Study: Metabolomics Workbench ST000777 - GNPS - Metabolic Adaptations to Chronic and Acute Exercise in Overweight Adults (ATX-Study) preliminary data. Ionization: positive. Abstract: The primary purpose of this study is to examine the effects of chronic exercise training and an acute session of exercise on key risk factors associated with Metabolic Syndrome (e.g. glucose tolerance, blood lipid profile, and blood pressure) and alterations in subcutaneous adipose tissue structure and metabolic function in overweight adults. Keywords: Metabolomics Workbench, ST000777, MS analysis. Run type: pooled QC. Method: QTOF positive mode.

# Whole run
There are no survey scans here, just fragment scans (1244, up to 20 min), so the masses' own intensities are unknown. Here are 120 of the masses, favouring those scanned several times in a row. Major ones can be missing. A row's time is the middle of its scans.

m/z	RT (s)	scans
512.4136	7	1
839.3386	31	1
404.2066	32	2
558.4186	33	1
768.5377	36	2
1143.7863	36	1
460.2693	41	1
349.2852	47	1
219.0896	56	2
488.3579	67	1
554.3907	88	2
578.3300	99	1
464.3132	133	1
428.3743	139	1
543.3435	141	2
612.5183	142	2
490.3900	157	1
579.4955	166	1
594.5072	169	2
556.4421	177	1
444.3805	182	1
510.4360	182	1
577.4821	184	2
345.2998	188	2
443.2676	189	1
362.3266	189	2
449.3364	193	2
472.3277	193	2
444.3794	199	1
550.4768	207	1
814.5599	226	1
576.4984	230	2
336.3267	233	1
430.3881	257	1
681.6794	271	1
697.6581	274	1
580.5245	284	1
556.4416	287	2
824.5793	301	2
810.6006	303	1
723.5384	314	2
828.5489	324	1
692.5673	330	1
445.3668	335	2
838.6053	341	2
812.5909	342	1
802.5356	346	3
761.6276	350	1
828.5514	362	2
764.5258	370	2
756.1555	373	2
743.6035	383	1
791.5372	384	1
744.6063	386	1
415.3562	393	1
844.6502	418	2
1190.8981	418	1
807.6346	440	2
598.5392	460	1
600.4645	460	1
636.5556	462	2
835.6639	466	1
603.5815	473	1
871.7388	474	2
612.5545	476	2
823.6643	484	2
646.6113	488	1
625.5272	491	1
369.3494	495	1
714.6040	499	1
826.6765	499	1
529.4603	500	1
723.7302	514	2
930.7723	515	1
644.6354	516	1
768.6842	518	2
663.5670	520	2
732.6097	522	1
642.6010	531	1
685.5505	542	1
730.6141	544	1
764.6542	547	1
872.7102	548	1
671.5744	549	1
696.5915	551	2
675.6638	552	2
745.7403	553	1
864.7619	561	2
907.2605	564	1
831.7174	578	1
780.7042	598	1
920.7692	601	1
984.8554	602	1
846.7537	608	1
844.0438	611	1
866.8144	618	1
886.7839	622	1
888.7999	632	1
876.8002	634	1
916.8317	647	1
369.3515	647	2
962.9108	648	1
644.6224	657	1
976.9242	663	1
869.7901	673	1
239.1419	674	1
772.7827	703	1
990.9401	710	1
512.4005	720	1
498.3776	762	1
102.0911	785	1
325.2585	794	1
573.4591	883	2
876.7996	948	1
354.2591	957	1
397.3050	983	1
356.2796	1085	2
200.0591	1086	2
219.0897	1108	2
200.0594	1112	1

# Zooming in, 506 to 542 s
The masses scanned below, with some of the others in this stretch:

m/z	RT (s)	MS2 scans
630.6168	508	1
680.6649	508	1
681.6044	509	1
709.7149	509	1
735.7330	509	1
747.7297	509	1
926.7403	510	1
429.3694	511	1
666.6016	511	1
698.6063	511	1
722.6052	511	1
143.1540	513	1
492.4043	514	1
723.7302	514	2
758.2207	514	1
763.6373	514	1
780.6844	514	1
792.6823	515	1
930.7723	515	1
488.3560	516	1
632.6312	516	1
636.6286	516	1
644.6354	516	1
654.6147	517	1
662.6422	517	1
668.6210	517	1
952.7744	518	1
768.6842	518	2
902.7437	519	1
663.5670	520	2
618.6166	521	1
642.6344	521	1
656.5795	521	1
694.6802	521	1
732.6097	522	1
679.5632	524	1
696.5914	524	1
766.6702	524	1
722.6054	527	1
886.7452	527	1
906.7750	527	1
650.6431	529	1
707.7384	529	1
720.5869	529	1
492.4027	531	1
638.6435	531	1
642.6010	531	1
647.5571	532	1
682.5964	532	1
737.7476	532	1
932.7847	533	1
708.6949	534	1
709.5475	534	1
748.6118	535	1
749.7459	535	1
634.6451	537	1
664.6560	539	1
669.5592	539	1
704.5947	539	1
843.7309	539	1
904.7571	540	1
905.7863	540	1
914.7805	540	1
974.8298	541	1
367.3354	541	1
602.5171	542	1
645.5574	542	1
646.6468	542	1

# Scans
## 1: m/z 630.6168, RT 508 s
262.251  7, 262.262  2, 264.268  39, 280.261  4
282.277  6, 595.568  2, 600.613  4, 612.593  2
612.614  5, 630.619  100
The ion is best explained as C42H80NO2+.
Peak formulas, by exact mass: m/z 630.619 C42H80NO2+ precursor | m/z 264.268 C18H34N+

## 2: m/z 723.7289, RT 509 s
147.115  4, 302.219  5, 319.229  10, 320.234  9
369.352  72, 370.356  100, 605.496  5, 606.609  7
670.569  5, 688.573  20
Formula candidates: C46H95N2O3+, score 0.16.

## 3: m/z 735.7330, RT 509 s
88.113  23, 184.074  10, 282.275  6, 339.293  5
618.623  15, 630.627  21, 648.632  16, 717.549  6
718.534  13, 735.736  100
Fragments with one fitting formula: 88.113 C5H14N+.

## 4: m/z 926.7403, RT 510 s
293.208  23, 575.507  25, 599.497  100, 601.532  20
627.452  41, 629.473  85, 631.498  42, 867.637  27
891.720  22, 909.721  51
The ion is C55H101NNaO8+. This ion alone may not settle the call.

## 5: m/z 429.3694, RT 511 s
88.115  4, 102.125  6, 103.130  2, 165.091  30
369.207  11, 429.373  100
Ion formula probably C29H49O2+. This scan alone may not settle the call. (p = 0.76).
Peak formulas, by exact mass: m/z 429.373 C29H49O2+ precursor | m/z 165.091 C10H13O2+

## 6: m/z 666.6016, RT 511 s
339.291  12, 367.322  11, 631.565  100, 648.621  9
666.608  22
C41H80NO5+; most likely C41H76O5 as [M+NH4]+. No structure assigned. (p = 0.98). Likely class: Glycerolipids.
Peak formulas, by exact mass: m/z 666.608 C41H80NO5+ precursor | m/z 631.565 C41H75O4+ | m/z 367.322 C23H43O3+ | m/z 339.291 C21H39O3+

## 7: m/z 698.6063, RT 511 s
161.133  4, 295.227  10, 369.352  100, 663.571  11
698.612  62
C45H80NO4+; most likely C45H76O4 as [M+NH4]+. No structure assigned. (p = 0.99). Likely class: Steroids and steroid derivatives.
Peak formulas, by exact mass: m/z 698.612 C45H80NO4+ precursor | m/z 663.571 C45H75O3+ | m/z 369.352 C27H45+ | m/z 295.227 C18H31O3+

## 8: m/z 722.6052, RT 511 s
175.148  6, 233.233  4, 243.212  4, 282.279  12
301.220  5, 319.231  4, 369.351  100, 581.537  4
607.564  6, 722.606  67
C47H80NO4+; most likely C47H76O4 as [M+NH4]+. No structure assigned. (p = 0.90).
Peak formulas, by exact mass: m/z 722.606 C47H80NO4+ precursor | m/z 369.351 C27H45+ | m/z 282.279 C18H36NO+ | m/z 243.212 C18H27+

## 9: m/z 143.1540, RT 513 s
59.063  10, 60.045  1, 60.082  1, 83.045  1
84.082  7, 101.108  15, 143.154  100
C8H19N2+; most likely C8H18N2 as [M+H]+. No structure assigned.

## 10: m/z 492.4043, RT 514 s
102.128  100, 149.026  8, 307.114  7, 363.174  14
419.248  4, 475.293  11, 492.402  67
Fragments with one fitting formula: 102.128 C6H16N+. Formula candidates: C30H54NO4+, score 0.37.

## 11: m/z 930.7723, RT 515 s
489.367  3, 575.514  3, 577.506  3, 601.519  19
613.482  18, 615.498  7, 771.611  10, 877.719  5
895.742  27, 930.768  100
Formula only (level 4): C57H100O8, [M+NH4]+.
Peak formulas, by exact mass: m/z 930.768 C57H104NO8+ precursor | m/z 895.742 C57H99O7+ | m/z 615.498 C39H67O5+ | m/z 613.482 C39H65O5+ | m/z 601.519 C39H69O4+ | m/z 577.506 C33H69O7+

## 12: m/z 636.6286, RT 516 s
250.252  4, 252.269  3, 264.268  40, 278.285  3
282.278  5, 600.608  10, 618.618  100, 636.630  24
Lipid: Cer 18:1;O2/23:0 (C41H81NO3, [M+H]+). Double-bond positions are not determined.
Peak formulas, by exact mass: m/z 636.630 C41H82NO3+ precursor | m/z 618.618 C41H80NO2+ | m/z 600.608 C41H78NO+ | m/z 264.268 C18H34N+

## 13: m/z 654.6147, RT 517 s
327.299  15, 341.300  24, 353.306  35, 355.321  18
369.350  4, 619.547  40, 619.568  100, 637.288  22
The ion is C42H81NNaO2+. This ion alone may not settle the call.

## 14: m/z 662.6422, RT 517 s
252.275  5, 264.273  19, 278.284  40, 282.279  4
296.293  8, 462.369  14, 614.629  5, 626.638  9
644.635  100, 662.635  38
Losses from the precursor: H2O to 644.635. Formula candidates: C43H84NO3+, score 0.97. If right, neutral C43H83NO3, [M+H]+. If C43H84NO3+: fragments: 644.635 C43H82NO2+, 278.284 C19H36N+. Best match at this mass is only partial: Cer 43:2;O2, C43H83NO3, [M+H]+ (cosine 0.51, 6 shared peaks).

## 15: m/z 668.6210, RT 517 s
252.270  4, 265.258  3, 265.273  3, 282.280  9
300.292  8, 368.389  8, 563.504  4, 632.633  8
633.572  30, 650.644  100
The ion is C41H82NO5+.

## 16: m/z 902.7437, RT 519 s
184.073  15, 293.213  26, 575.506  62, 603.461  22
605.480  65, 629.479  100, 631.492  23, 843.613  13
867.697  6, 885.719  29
Ion formula probably C55H100NO8+.
Peak formulas, by exact mass: m/z 885.719 C55H97O8+ | m/z 631.492 C39H67O6+ | m/z 629.479 C39H65O6+ | m/z 605.480 C37H65O6+ | m/z 603.461 C37H63O6+ | m/z 575.506 C37H67O4+ | m/z 293.213 C18H29O3+

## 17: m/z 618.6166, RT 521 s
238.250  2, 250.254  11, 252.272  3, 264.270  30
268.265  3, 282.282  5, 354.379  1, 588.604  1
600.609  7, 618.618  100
Appears at about the same time as scan 12, and together they fit one molecule, C41H81NO3, as [M+H]+ there and [M+H-H2O]+ here. That would make the ion C41H80NO2+.
Peak formulas, by exact mass: m/z 618.618 C41H80NO2+ precursor | m/z 600.609 C41H78NO+ | m/z 268.265 C17H34NO+ | m/z 264.270 C18H34N+ | m/z 250.254 C17H32N+

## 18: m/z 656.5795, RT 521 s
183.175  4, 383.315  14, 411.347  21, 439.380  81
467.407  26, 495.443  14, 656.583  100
triacylglycerol; TG 36:0; C39H74O6; [M+NH4]+.
Peak formulas, by exact mass: m/z 656.583 C39H78NO6+ precursor | m/z 495.443 C31H59O4+ | m/z 439.380 C27H51O4+ | m/z 411.347 C25H47O4+ | m/z 383.315 C23H43O4+ | m/z 183.175 C12H23O+

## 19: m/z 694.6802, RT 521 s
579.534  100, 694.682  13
Likely inorganic or metal-containing ion. (p = 0.80)

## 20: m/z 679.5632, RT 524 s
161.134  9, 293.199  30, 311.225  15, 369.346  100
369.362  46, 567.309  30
The ion is C45H75O4+. This scan alone may not settle the call. Some main peaks are unassigned, so the spectrum may be mixed.

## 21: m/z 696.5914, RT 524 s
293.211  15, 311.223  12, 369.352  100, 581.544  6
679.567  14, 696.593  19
C45H78NO4+; most likely C45H74O4 as [M+NH4]+. No structure assigned. (p = 0.99). Likely class: Steroids and steroid derivatives.
Peak formulas, by exact mass: m/z 696.593 C45H78NO4+ precursor | m/z 679.567 C45H75O4+ | m/z 369.352 C27H45+ | m/z 311.223 C18H31O4+ | m/z 293.211 C18H29O3+

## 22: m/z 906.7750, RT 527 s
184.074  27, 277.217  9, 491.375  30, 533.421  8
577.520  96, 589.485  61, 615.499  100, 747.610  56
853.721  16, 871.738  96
The ion is C55H104NO8+. (p = 0.99). Likely class: Glycerolipids.
Peak formulas, by exact mass: m/z 871.738 C55H99O7+ | m/z 589.485 C37H65O5+ | m/z 577.520 C37H69O4+ | m/z 533.421 C33H57O5+ | m/z 491.375 C30H51O5+ | m/z 277.217 C18H29O2+

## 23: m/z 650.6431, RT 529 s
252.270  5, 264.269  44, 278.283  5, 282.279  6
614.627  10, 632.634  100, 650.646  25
Level 3: Cer 18:1;O2/24:0 | C42H83NO3 | [M+H]+.
Peak formulas, by exact mass: m/z 650.646 C42H84NO3+ precursor | m/z 632.634 C42H82NO2+ | m/z 614.627 C42H80NO+ | m/z 282.279 C18H36NO+ | m/z 264.269 C18H34N+ | m/z 252.270 C17H34N+

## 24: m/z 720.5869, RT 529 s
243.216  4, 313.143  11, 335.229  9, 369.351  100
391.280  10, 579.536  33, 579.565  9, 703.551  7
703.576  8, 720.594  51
Ion formula probably C45H79NNaO4+. This ion alone may not settle the call. (p = 0.78).
Peak formulas, by exact mass: m/z 720.594 C45H79NNaO4+ precursor | m/z 313.143 C17H22NaO4+

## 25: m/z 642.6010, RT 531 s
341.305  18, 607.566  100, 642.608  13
Ion formula probably C39H80NO5+.
Peak formulas, by exact mass: m/z 642.608 C39H80NO5+ precursor | m/z 607.566 C39H75O4+ | m/z 341.305 C21H41O3+

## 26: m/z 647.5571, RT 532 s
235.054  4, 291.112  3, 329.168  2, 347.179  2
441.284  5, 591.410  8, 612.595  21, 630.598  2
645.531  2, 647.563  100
The ion is C39H76NaO5+. This ion alone may not settle the call.

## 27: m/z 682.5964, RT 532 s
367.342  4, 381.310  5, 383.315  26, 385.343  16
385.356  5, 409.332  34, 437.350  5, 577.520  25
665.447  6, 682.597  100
Lipid: TG 38:1 (C41H76O6, [M+NH4]+).
Peak formulas, by exact mass: m/z 682.597 C41H80NO6+ precursor | m/z 577.520 C37H69O4+ | m/z 437.350 C26H47NO4+• | m/z 409.332 C25H45O4+ | m/z 383.315 C23H43O4+

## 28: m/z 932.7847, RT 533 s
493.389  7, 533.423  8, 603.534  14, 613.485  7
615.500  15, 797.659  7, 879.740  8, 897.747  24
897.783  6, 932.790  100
The ion is C57H106NO8+. (p = 1.00). Likely class: Glycerolipids.
Peak formulas, by exact mass: m/z 932.790 C57H106NO8+ precursor | m/z 897.783 C57H103NO6+• | m/z 615.500 C39H67O5+ | m/z 603.534 C39H71O4+ | m/z 533.423 C33H57O5+ | m/z 493.389 C30H53O5+

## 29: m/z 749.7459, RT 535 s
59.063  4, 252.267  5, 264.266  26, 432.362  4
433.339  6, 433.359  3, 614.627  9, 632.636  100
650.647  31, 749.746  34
Formula candidates: C48H97N2O3+, score 0.11.

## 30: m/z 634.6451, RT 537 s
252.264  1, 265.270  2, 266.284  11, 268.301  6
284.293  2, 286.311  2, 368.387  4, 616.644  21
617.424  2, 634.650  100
The ion is C42H84NO2+. (p = 1.00).
Peak formulas, by exact mass: m/z 634.650 C42H84NO2+ precursor | m/z 616.644 C42H82NO+ | m/z 286.311 C18H40NO+ | m/z 268.301 C18H38N+ | m/z 266.284 C18H36N+

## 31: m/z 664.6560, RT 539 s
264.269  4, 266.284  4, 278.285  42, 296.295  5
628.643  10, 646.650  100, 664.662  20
C43H86NO3+; most likely C43H85NO3 as [M+H]+. No structure assigned. (p = 0.99).
Peak formulas, by exact mass: m/z 664.662 C43H86NO3+ precursor | m/z 646.650 C43H84NO2+ | m/z 628.643 C43H82NO+ | m/z 296.295 C19H38NO+ | m/z 278.285 C19H36N+ | m/z 266.284 C18H36N+

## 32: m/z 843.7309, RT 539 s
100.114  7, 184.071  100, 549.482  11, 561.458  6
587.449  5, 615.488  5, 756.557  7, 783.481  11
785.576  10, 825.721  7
Ion formula probably C49H100N2O6P+. This scan alone may not settle the call.

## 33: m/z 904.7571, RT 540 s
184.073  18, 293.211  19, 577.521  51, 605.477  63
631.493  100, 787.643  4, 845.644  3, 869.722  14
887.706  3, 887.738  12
[M+NH4]+ of C55H98O8. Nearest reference: TG 52:4;O2; the fit is partial. Compound class: triacylglycerol.
Peak formulas, by exact mass: m/z 631.493 C39H67O6+ | m/z 605.477 C37H65O6+ | m/z 577.521 C37H69O4+ | m/z 293.211 C18H29O3+

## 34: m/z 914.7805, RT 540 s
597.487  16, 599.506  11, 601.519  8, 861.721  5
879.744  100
Ion formula probably C57H104NO7+.
Peak formulas, by exact mass: m/z 879.744 C57H99O6+ | m/z 601.519 C39H69O4+ | m/z 599.506 C39H67O4+ | m/z 597.487 C39H65O4+

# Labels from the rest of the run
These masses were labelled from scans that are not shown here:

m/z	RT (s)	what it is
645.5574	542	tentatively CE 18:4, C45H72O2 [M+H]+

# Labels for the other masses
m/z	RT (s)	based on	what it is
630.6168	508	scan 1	C42H80NO2+
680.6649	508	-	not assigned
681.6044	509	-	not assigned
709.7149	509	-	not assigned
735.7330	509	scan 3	not assigned
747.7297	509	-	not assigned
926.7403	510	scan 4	probably C55H101NNaO8+
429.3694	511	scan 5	tentatively C29H49O2+
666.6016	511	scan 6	probably C41H76O5 [M+NH4]+
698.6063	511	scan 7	probably C45H76O4 [M+NH4]+
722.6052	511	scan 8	probably C47H76O4 [M+NH4]+
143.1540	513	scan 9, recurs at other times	probably C8H18N2 [M+H]+ (perhaps background, or a peak's tail)
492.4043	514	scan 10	not assigned
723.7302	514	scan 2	not assigned
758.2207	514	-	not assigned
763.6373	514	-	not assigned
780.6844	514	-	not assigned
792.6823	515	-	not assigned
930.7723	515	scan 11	probably C57H100O8 [M+NH4]+
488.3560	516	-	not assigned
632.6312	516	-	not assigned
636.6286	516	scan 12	Cer 18:1;O2/23:0, C41H81NO3 [M+H]+
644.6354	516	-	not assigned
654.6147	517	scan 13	probably C42H81NNaO2+
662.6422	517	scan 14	not assigned
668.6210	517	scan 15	probably C41H82NO5+
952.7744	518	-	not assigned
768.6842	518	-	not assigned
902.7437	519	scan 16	tentatively C55H100NO8+
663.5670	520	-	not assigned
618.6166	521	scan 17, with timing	probably [M+H-H2O]+ of the molecule that gives 636.6286 (Cer 18:1;O2/23:0)
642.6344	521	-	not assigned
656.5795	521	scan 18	TG 36:0, C39H74O6 [M+NH4]+
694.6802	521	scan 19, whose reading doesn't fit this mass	not assigned
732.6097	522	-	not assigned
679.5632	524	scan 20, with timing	probably [M+H]+ of the molecule that gives 696.5914 (C45H74O4)
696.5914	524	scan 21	probably C45H74O4 [M+NH4]+
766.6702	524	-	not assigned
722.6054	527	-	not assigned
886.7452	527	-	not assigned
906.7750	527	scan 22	C55H104NO8+
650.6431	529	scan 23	Cer 18:1;O2/24:0, C42H83NO3 [M+H]+
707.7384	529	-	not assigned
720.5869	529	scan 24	tentatively C45H79NNaO4+
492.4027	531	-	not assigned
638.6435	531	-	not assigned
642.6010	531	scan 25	tentatively C39H80NO5+
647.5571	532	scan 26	probably C39H76NaO5+
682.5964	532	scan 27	TG 38:1, C41H76O6 [M+NH4]+
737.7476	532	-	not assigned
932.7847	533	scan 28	C57H106NO8+
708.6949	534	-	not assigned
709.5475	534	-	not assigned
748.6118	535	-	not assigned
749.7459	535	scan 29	not assigned
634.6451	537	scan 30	C42H84NO2+
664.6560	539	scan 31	probably C43H85NO3 [M+H]+
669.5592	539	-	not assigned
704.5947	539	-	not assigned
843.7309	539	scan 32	tentatively C49H100N2O6P+
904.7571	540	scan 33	tentatively TG 52:4;O2 or an isomer, C55H98O8 [M+NH4]+
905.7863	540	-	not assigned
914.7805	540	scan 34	tentatively C57H104NO7+
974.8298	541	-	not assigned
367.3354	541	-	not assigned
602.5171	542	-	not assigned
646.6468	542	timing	probably [M+H-H2O]+ of the molecule that gives 664.6560 (C43H85NO3)

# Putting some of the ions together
- At 516 s, 2 masses probably come from one molecule, Cer 18:1;O2/23:0 (C41H81NO3): 636.6286 [M+H]+ and 618.6166 [M+H-H2O]+.
- At 524 s, 2 masses probably come from one molecule, C45H74O4: 696.5914 [M+NH4]+ and 679.5632 [M+H]+.
- At 539 s, 2 masses probably come from one molecule, C43H85NO3: 664.6560 [M+H]+ and 646.6468 [M+H-H2O]+.